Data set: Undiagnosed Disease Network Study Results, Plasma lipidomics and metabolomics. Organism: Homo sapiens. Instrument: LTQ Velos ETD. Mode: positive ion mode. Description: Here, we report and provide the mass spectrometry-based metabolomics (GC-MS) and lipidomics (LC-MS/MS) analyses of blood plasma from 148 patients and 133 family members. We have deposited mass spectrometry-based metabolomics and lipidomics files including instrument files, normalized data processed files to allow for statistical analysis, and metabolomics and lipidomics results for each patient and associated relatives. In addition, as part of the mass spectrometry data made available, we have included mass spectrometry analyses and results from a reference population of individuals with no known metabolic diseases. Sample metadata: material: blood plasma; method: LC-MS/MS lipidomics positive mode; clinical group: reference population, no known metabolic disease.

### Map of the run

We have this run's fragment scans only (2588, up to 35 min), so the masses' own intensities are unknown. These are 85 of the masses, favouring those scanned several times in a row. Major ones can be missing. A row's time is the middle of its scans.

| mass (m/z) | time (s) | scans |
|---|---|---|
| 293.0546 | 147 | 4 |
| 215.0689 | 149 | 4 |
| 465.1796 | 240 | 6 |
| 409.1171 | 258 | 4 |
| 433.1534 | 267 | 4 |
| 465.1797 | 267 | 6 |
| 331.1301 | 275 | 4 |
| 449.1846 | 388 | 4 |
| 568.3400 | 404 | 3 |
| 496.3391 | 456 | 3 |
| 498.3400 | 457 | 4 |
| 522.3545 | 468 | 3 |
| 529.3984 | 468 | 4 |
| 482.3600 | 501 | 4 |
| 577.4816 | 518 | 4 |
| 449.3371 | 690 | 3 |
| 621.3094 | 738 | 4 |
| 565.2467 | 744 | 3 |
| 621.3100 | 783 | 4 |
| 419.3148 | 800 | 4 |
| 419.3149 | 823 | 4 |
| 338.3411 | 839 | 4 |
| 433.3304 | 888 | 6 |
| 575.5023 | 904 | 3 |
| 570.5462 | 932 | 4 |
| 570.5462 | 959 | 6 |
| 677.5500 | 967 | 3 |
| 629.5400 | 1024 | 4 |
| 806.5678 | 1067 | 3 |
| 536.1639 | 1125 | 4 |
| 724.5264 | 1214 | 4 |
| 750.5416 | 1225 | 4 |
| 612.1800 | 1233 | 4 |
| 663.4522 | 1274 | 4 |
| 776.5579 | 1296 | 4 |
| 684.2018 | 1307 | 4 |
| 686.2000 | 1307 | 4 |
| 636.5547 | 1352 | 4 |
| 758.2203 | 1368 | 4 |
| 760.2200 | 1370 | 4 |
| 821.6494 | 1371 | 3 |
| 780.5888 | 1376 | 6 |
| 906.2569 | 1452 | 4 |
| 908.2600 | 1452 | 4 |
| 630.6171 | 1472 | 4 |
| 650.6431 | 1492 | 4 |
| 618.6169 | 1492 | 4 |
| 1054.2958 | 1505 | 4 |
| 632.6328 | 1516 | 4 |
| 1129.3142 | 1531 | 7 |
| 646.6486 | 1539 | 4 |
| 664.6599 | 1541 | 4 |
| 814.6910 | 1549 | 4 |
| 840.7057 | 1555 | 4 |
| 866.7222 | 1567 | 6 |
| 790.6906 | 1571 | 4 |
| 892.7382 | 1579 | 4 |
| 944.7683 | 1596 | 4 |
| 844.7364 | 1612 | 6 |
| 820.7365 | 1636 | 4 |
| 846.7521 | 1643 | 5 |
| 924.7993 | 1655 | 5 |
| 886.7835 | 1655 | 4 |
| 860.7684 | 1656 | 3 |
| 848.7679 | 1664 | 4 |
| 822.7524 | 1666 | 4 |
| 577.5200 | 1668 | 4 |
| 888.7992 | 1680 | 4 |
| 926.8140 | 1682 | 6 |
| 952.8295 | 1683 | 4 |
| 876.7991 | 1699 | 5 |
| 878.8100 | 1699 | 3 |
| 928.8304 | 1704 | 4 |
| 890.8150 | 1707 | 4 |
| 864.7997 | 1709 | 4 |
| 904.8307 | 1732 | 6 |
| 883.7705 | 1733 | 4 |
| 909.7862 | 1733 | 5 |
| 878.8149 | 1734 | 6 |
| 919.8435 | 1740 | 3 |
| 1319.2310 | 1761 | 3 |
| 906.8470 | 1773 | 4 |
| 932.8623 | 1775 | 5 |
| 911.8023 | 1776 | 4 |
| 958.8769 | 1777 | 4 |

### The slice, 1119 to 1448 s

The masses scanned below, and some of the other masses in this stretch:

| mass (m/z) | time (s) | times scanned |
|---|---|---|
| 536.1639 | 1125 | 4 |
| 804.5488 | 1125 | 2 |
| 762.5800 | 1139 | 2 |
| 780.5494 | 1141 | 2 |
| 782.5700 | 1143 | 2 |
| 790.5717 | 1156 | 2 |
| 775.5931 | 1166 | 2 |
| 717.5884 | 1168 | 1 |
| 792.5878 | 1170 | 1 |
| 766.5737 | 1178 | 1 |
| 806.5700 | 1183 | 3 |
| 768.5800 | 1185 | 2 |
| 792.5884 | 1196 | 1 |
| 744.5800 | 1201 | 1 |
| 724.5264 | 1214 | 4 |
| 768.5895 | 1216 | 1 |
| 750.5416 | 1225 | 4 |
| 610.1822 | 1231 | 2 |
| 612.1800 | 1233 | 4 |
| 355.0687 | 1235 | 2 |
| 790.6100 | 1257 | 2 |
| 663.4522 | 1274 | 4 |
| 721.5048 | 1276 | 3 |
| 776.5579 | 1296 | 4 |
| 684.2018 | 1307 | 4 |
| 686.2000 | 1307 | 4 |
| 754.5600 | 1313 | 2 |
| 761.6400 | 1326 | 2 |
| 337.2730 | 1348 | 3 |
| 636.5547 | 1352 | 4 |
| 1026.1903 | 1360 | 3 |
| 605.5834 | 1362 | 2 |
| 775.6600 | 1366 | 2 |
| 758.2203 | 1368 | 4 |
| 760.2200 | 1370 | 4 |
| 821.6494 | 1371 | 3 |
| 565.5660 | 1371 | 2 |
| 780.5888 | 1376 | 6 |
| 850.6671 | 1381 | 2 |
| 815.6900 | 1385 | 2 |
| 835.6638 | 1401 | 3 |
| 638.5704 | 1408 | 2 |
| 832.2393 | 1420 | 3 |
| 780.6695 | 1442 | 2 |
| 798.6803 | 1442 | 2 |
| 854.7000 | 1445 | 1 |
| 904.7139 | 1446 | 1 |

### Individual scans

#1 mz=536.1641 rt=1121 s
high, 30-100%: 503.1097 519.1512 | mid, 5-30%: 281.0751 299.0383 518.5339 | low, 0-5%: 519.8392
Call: Likely siloxane background ion. A better scan would help confirm this. Estimated probability 0.93.

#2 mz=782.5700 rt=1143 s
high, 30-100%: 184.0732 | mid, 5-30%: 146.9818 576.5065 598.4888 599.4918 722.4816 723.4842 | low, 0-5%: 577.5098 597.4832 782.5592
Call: Best ion formula, uncertain: C42H82NNaO8P+. Estimated probability 0.64. Likely class: Glycerophospholipids.
Peak assignments: m/z 146.9818 C2H5NaO4P+; m/z 782.5592 C42H82NNaO8P+ (precursor)

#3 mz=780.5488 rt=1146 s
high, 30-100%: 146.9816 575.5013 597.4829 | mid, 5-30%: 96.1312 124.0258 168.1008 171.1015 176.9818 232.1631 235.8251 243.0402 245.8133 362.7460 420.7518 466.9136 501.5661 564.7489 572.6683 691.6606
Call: Ion C42H80NNaO8P+, likely [M+Na]+ of C42H80NO8P; structure open. Estimated probability 0.78. Likely class: Glycerophospholipids.
Peak assignments: m/z 146.9816 C2H5NaO4P+; m/z 168.1008 C9H14NO2+; m/z 171.1015 C9H15O3+

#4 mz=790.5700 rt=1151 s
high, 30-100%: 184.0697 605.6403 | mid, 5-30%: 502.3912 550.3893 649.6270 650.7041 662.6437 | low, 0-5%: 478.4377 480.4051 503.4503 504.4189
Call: Best ion formula, uncertain: C46H81NO7P+.

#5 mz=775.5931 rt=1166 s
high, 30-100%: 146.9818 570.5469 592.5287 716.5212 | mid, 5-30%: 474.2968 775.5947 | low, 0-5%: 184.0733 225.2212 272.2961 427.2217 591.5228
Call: Best ion formula, uncertain: C42H84N2O8P+. A better scan would help confirm this. Estimated probability 0.69.
Peak assignments: m/z 474.2968 C24H45NO6P+; m/z 570.5469 C35H72NO4+; m/z 592.5287 C37H70NO4+; m/z 716.5212 C39H75NO8P+; m/z 775.5947 C42H84N2O8P+ (precursor)

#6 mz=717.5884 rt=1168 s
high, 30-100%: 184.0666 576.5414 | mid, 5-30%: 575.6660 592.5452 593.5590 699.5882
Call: Best ion formula, uncertain: C40H82N2O6P+.

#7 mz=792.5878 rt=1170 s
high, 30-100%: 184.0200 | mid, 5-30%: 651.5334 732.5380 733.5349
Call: Best ion formula, uncertain: C46H83NO7P+. Much of the strong signal is not assigned to this ion.

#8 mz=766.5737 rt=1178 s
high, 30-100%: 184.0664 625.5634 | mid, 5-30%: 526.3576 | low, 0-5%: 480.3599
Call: Best ion formula, uncertain: C44H81NO7P+.

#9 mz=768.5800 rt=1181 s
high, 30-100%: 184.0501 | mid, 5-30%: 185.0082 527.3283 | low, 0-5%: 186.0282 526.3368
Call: Best ion formula, uncertain: C44H81NO7P+. What was isolated is the M+2 isotope of that ion. Estimated probability 0.63.

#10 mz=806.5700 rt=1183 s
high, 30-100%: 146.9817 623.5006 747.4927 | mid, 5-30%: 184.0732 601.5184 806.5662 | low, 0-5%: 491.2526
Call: Probably PC 36:3, C44H82NO8P, as [M+Na]+. Estimated probability 0.84.
Peak assignments: m/z 146.9817 C2H5NaO4P+; m/z 601.5184 C39H69O4+; m/z 747.4927 C41H73NaO8P+; m/z 806.5662 C44H82NNaO8P+ (precursor)

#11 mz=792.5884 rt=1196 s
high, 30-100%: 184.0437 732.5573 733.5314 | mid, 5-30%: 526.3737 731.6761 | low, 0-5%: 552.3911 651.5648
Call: Best ion formula, uncertain: C46H83NO7P+. A better scan would help confirm this. Much of the strong signal is not assigned to this ion.

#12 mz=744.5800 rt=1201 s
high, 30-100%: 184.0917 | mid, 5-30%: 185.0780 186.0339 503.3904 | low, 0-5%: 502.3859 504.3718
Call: Best ion formula, uncertain: C42H81NO7P+. What was isolated is the M+2 isotope of that ion.

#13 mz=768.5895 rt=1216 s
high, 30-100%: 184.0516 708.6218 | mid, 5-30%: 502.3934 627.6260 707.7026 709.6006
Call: Best ion formula, uncertain: C44H83NO7P+. A better scan would help confirm this.

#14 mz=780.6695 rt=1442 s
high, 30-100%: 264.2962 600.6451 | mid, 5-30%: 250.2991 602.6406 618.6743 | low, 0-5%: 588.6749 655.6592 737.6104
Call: A weak lead: HexCer 41:1;O2, C47H91NO8, [M+H-H2O]+. A better scan would help confirm this. Estimated probability 0.67.
Peak assignments: m/z 600.6451 C42H82N+

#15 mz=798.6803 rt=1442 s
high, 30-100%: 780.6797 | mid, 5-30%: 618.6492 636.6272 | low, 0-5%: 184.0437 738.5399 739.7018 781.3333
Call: Best ion formula, uncertain: C47H92NO8+.

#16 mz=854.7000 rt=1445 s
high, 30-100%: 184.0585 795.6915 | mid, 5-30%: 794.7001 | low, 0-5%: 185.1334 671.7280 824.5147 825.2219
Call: Best ion formula, uncertain: C50H97NO7P+. A better scan would help confirm this.

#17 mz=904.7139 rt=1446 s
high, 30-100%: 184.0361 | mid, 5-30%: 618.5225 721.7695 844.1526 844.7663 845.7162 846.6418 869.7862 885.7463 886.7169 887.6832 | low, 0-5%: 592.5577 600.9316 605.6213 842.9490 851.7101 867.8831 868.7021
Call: Probably PC O-46:6, C54H98NO7P, as [M+H]+. A better scan would help confirm this. Estimated probability 0.71.
Peak assignments: m/z 184.0361 C4H11NO5P+; m/z 618.5225 C35H73NO5P+; m/z 845.7162 C53H98O5P+

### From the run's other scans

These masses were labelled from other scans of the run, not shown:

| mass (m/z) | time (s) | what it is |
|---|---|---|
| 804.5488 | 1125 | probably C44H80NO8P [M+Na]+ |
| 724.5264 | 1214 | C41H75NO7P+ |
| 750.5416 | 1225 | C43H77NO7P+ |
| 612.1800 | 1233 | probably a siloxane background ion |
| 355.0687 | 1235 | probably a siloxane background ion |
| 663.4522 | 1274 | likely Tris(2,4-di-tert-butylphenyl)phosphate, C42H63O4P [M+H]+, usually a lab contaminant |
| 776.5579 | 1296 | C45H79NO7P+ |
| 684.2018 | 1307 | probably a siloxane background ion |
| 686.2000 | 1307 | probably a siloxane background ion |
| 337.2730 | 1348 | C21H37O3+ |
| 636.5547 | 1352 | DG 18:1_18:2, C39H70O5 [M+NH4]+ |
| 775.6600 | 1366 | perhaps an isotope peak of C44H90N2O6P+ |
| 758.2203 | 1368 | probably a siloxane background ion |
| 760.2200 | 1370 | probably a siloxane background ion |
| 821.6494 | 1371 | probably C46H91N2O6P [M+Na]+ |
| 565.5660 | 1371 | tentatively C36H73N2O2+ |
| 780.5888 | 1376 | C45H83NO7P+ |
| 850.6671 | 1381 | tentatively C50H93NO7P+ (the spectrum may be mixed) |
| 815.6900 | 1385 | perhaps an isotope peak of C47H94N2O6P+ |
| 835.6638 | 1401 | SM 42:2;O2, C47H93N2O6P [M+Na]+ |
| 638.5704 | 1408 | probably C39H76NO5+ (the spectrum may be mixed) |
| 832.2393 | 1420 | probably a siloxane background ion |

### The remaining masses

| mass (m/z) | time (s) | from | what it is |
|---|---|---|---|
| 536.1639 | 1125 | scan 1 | probably a siloxane background ion |
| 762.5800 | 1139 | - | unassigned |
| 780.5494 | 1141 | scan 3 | probably C42H80NO8P [M+Na]+ |
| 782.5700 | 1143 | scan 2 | tentatively C42H82NNaO8P+ |
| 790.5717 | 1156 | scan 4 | tentatively C46H81NO7P+ |
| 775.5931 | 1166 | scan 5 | tentatively C42H84N2O8P+ |
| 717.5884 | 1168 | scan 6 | tentatively C40H82N2O6P+ |
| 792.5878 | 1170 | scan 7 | tentatively C46H83NO7P+ (the spectrum may be mixed) |
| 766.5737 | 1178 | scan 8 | tentatively C44H81NO7P+ |
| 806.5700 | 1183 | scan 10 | likely PC 36:3, C44H82NO8P [M+Na]+ |
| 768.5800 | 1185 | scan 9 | perhaps an isotope peak of C44H81NO7P+ |
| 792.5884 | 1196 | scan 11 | tentatively C46H83NO7P+ (the spectrum may be mixed) |
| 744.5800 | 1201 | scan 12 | perhaps an isotope peak of C42H81NO7P+ |
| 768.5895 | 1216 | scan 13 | tentatively C44H83NO7P+ |
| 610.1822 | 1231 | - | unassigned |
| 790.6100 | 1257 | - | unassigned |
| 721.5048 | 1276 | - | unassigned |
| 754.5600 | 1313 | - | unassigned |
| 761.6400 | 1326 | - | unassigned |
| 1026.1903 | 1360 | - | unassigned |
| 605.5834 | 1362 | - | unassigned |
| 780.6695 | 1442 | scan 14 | tentatively HexCer 41:1;O2, C47H91NO8 [M+H-H2O]+ |
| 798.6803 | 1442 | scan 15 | tentatively C47H92NO8+ |
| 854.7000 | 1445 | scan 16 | tentatively C50H97NO7P+ |
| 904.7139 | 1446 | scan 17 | likely PC O-46:6, C54H98NO7P [M+H]+ |